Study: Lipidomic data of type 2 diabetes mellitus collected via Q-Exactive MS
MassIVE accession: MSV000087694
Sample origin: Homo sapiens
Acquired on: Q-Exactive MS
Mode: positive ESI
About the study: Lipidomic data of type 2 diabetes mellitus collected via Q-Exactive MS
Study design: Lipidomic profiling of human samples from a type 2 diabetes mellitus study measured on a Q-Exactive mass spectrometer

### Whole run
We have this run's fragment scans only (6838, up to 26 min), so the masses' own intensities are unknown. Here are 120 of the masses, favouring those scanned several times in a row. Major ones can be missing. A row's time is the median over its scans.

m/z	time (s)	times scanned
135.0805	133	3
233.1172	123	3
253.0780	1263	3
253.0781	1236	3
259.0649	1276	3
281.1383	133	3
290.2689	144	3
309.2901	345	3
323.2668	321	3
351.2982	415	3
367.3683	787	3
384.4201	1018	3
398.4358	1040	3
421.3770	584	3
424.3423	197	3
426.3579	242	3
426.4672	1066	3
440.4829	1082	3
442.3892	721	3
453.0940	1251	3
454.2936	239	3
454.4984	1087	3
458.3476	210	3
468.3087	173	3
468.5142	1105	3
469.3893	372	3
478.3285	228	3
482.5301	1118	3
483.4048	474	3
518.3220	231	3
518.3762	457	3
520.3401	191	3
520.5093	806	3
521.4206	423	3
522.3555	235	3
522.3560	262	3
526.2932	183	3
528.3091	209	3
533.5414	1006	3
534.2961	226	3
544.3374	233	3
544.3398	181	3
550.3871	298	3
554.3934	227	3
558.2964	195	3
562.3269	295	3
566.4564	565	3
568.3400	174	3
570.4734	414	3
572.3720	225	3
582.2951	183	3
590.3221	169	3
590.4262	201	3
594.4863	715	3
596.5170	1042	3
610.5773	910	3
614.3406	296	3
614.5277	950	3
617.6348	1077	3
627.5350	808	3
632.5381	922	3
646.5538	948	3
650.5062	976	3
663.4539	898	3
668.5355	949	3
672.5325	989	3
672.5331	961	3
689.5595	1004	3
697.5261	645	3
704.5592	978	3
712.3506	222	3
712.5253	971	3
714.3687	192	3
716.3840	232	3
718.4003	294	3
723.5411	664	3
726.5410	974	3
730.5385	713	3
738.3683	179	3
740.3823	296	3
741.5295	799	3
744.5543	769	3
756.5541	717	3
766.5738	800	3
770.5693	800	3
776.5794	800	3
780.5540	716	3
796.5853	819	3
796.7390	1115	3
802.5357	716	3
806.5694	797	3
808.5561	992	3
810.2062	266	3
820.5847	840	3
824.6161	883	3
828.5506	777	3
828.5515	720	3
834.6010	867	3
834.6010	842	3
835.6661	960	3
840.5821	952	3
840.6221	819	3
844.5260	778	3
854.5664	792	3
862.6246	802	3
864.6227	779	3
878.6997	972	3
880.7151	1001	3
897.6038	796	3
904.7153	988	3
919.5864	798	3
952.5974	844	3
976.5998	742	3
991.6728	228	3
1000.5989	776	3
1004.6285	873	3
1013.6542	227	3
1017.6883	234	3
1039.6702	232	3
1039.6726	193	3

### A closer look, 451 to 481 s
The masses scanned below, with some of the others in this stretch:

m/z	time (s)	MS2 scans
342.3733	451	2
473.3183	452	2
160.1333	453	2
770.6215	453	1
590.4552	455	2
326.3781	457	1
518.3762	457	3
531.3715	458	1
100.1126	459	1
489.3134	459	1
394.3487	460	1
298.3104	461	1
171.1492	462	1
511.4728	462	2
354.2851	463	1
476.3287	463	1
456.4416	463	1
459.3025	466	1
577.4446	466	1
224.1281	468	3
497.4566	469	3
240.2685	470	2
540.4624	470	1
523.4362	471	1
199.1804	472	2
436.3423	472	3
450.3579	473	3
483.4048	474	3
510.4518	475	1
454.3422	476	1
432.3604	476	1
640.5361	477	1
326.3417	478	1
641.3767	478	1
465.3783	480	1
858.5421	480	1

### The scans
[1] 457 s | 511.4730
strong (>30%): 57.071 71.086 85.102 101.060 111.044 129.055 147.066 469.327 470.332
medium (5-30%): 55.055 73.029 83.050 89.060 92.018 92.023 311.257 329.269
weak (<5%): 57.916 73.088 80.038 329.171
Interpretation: Ion formula C32H63O4+; adduct and structure open. (p = 0.99).
Peak formulas, by exact mass: 329.269 C19H37O4+ | 147.066 C6H11O4+ | 129.055 C6H9O3+ | 111.044 C6H7O2+ | 101.060 C5H9O2+ | 85.102 C6H13+ | 83.050 C5H7O+ | 73.029 C3H5O2+ | 71.086 C5H11+ | 57.071 C4H9+ | 55.055 C4H7+

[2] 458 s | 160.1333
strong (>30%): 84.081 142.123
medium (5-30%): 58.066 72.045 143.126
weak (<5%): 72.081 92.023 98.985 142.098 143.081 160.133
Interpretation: Ion formula C8H18NO2+; adduct and structure open. (p = 1.00).
Peak formulas, by exact mass: 160.133 C8H18NO2+ (precursor) | 142.123 C8H16NO+ | 84.081 C5H10N+ | 72.045 C3H6NO+ | 58.066 C3H8N+

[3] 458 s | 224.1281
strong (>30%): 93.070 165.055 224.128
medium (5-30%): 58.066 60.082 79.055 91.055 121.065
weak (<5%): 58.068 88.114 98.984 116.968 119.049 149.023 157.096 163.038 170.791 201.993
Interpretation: Ion formula C12H18NO3+; adduct and structure open. (p = 1.00).
Peak formulas, by exact mass: 224.128 C12H18NO3+ (precursor) | 165.055 C9H9O3+ | 121.065 C8H9O+ | 119.049 C8H7O+ | 93.070 C7H9+ | 91.055 C7H7+ | 79.055 C6H7+ | 60.082 C3H10N+ | 58.066 C3H8N+
Ranked candidates for C12H18NO3 [M]+: tyrosine betaine, C[N+](C)(C)C(Cc1ccc(O)cc1)C(=O)O, p=0.10 | C[N+](C)(C)CC(OC(=O)O)c1ccccc1 (in silico), p=0.05 | other, p=0.85

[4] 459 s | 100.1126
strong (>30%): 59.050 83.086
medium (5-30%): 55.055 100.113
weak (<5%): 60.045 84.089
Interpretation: Ion formula C6H14N+; adduct and structure open. (p = 0.97).
Peak formulas, by exact mass: 100.113 C6H14N+ (precursor) | 83.086 C6H11+ | 55.055 C4H7+

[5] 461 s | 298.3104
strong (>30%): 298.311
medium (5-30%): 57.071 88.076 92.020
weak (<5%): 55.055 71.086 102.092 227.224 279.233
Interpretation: C19H40NO+; most likely C19H39NO as [M+H]+. No structure assigned. (p = 0.94).
Peak formulas, by exact mass: 298.311 C19H40NO+ (precursor) | 102.092 C5H12NO+ | 88.076 C4H10NO+ | 71.086 C5H11+ | 57.071 C4H9+ | 55.055 C4H7+
Ranked candidates for C19H39NO [M+H]+: nonadecanamide, CCCCCCCCCCCCCCCCCCC(N)=O, p=0.27 | other, p=0.73

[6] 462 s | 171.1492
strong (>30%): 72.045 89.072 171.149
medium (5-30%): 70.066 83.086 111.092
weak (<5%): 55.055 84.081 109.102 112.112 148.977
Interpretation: C9H19N2O+; most likely C9H18N2O as [M+H]+. No structure assigned. (p = 0.92).
Peak formulas, by exact mass: 171.149 C9H19N2O+ (precursor) | 112.112 C7H14N+ | 111.092 C6H11N2+ | 89.072 C3H9N2O+ | 83.086 C6H11+ | 72.045 C3H6NO+ | 70.066 C4H8N+ | 55.055 C4H7+
Ranked candidates for C9H18N2O [M+H]+: 3-Cyclohexyl-1,1-dimethylurea, CN(C)C(=O)NC1CCCCC1, p=0.28 | other, p=0.72

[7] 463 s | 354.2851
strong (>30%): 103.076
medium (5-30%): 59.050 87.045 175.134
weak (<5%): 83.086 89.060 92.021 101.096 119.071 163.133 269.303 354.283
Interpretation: C17H40NO6+; most likely C17H36O6 as [M+NH4]+. No structure assigned. (p = 0.95).
Peak formulas, by exact mass: 354.283 C17H40NO6+ (precursor) | 175.134 C9H19O3+ | 103.076 C5H11O2+ | 87.045 C4H7O2+ | 59.050 C3H7O+
Ranked candidates for C17H36O6 [M+NH4]+: CCCCOCCOCCOCOCCOCCOCCCC, p=0.42 | other, p=0.58

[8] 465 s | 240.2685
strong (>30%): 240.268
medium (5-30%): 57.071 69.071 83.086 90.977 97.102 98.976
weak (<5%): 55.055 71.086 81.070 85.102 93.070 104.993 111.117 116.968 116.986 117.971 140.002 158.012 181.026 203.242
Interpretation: Ion formula C16H34N+; adduct and structure open. (p = 1.00).
Peak formulas, by exact mass: 240.268 C16H34N+ (precursor) | 111.117 C8H15+ | 97.102 C7H13+ | 85.102 C6H13+ | 83.086 C6H11+ | 81.070 C6H9+ | 71.086 C5H11+ | 69.071 C5H9+ | 57.071 C4H9+ | 55.055 C4H7+

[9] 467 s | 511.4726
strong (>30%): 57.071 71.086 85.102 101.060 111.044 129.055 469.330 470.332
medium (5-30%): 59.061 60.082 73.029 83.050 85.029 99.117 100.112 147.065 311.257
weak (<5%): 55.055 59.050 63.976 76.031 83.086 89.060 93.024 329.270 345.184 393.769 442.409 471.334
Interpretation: Ion formula C32H63O4+; adduct and structure open. (p = 0.99). Class: Fatty Acyls.
Peak formulas, by exact mass: 329.270 C19H37O4+ | 147.065 C6H11O4+ | 129.055 C6H9O3+ | 111.044 C6H7O2+ | 101.060 C5H9O2+ | 99.117 C7H15+ | 85.102 C6H13+ | 85.029 C4H5O2+ | 83.050 C5H7O+ | 73.029 C3H5O2+ | 71.086 C5H11+ | 57.071 C4H9+

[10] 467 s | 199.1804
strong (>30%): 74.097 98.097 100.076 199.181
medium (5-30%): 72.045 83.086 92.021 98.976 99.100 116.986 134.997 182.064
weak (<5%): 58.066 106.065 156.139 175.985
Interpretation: C11H23N2O+; most likely C11H22N2O as [M+H]+. No structure assigned. (p = 0.97).
Peak formulas, by exact mass: 199.181 C11H23N2O+ (precursor) | 100.076 C5H10NO+ | 98.097 C6H12N+ | 83.086 C6H11+ | 74.097 C4H12N+ | 72.045 C3H6NO+
Ranked candidates for C11H22N2O [M+H]+: 3-cyclohexyl-1,1-diethylurea, CCN(CC)C(=O)NC1CCCCC1, p=0.14 | other, p=0.86

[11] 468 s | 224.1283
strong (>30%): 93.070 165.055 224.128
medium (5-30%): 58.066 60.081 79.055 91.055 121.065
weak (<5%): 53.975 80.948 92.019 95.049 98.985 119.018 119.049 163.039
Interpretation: Ion formula C12H18NO3+; adduct and structure open. (p = 1.00).
Peak formulas, by exact mass: 224.128 C12H18NO3+ (precursor) | 165.055 C9H9O3+ | 121.065 C8H9O+ | 119.049 C8H7O+ | 95.049 C6H7O+ | 93.070 C7H9+ | 91.055 C7H7+ | 79.055 C6H7+ | 60.081 C3H10N+ | 58.066 C3H8N+
Ranked candidates for C12H18NO3 [M]+: tyrosine betaine, C[N+](C)(C)C(Cc1ccc(O)cc1)C(=O)O, p=0.10 | C[N+](C)(C)CC(OC(=O)O)c1ccccc1 (in silico), p=0.05 | other, p=0.85

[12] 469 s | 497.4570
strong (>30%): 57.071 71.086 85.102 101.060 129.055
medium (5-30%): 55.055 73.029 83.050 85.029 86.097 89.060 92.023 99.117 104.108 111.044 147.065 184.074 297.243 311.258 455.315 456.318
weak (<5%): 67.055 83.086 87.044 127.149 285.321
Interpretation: Ion formula C31H61O4+; adduct and structure open. (p = 0.99). Class: Fatty Acyls.
Peak formulas, by exact mass: 297.243 C18H33O3+ | 147.065 C6H11O4+ | 129.055 C6H9O3+ | 127.149 C9H19+ | 111.044 C6H7O2+ | 101.060 C5H9O2+ | 99.117 C7H15+ | 87.044 C4H7O2+ | 85.102 C6H13+ | 85.029 C4H5O2+ | 83.050 C5H7O+ | 73.029 C3H5O2+ | 71.086 C5H11+ | 57.071 C4H9+ | 55.055 C4H7+

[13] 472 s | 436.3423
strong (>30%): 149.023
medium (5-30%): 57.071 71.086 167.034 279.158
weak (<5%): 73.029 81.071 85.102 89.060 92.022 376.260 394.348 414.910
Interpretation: C26H46NO4+; most likely C26H42O4 as [M+NH4]+. No structure assigned. (p = 0.90). Class: Benzene and substituted derivatives.
Peak formulas, by exact mass: 167.034 C8H7O4+ | 149.023 C8H5O3+ | 71.086 C5H11+ | 57.071 C4H9+
Ranked candidates for C26H42O4 [M+NH4]+: Dinonyl phthalate, CCCCCCCCCOC(=O)c1ccccc1C(=O)OCCCCCCCCC, p=0.11 | Octyl decyl phthalate, CCCCCCCCCCOC(=O)c1ccccc1C(=O)OCCCCCCCC, p=0.05 | 1-O-heptyl 2-O-undecyl benzene-1,2-dicarboxylate, CCCCCCCCCCCOC(=O)c1ccccc1C(=O)OCCCCCCC, p=0.04 | bis(2-ethylheptyl) benzene-1,2-dicarboxylate, CCCCCC(CC)COC(=O)c1ccccc1C(=O)OCC(CC)CCCCC, p=0.03 | other, p=0.77

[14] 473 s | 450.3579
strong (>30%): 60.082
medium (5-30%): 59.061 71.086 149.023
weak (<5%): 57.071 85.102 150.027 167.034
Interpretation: Ion formula C27H48NO4+; adduct and structure open. Another ion of the same compound would help confirm this. (p = 0.94).
Peak formulas, by exact mass: 149.023 C8H5O3+ | 85.102 C6H13+ | 71.086 C5H11+

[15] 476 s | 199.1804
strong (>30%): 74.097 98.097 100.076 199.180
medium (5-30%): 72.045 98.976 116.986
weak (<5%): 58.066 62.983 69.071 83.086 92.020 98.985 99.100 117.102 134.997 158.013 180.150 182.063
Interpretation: C11H23N2O+; most likely C11H22N2O as [M+H]+. No structure assigned. (p = 0.97).
Peak formulas, by exact mass: 199.180 C11H23N2O+ (precursor) | 100.076 C5H10NO+ | 98.097 C6H12N+ | 74.097 C4H12N+ | 72.045 C3H6NO+
Ranked candidates for C11H22N2O [M+H]+: 3-cyclohexyl-1,1-diethylurea, CCN(CC)C(=O)NC1CCCCC1, p=0.14 | other, p=0.86

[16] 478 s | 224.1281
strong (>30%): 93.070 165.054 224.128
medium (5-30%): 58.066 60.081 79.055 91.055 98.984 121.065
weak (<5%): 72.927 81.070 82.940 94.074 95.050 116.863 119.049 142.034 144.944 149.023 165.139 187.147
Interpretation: Ion formula C12H18NO3+; adduct and structure open. (p = 1.00).
Peak formulas, by exact mass: 224.128 C12H18NO3+ (precursor) | 165.054 C9H9O3+ | 121.065 C8H9O+ | 119.049 C8H7O+ | 95.050 C6H7O+ | 93.070 C7H9+ | 91.055 C7H7+ | 81.070 C6H9+ | 79.055 C6H7+ | 60.081 C3H10N+ | 58.066 C3H8N+
Ranked candidates for C12H18NO3 [M]+: tyrosine betaine, C[N+](C)(C)C(Cc1ccc(O)cc1)C(=O)O, p=0.10 | C[N+](C)(C)CC(OC(=O)O)c1ccccc1 (in silico), p=0.05 | other, p=0.85

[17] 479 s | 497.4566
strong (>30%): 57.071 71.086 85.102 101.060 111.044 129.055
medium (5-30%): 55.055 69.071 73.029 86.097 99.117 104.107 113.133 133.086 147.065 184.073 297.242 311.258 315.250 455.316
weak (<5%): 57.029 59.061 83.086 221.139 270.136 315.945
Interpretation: Ion formula C31H61O4+; adduct and structure open. (p = 0.99). Class: Fatty Acyls.
Peak formulas, by exact mass: 311.258 C19H35O3+ | 147.065 C6H11O4+ | 129.055 C6H9O3+ | 113.133 C8H17+ | 111.044 C6H7O2+ | 101.060 C5H9O2+ | 99.117 C7H15+ | 85.102 C6H13+ | 83.086 C6H11+ | 73.029 C3H5O2+ | 71.086 C5H11+ | 69.071 C5H9+ | 57.071 C4H9+ | 55.055 C4H7+

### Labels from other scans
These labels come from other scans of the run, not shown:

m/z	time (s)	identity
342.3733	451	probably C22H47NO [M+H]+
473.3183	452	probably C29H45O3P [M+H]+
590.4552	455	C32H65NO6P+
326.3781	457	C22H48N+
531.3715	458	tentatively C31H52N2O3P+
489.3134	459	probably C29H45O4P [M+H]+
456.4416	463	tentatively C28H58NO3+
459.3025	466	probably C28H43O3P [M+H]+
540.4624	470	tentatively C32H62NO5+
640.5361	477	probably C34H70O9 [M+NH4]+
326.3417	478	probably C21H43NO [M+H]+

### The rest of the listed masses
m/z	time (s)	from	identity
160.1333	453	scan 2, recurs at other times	C8H18NO2+ (perhaps background, or a peak's tail)
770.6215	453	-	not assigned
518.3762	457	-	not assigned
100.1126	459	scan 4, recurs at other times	C6H14N+ (perhaps background, or a peak's tail)
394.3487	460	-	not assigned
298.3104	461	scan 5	probably C19H39NO [M+H]+
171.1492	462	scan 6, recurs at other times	probably C9H18N2O [M+H]+ (perhaps background, or a peak's tail)
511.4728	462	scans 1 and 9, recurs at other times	C32H63O4+ (perhaps background, or a peak's tail)
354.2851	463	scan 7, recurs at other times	probably C17H36O6 [M+NH4]+ (perhaps background, or a peak's tail)
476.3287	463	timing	probably [M+NH4]+ of the molecule that gives 459.3025 (C28H43O3P)
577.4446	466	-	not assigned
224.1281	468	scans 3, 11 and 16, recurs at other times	C12H18NO3+ (perhaps background, or a peak's tail)
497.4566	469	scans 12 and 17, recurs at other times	C31H61O4+ (perhaps background, or a peak's tail)
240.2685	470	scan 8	C16H34N+
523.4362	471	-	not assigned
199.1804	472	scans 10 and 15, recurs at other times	probably C11H22N2O [M+H]+ (perhaps background, or a peak's tail)
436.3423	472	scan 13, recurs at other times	probably C26H42O4 [M+NH4]+ (perhaps background, or a peak's tail)
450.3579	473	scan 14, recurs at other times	probably C27H48NO4+ (perhaps background, or a peak's tail)
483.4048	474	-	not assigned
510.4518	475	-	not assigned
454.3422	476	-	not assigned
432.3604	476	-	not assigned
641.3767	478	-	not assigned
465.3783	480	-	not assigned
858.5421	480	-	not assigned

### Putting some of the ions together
- At 466 s, 2 masses probably come from one molecule, C28H43O3P: 459.3025 [M+H]+ and 476.3287 [M+NH4]+.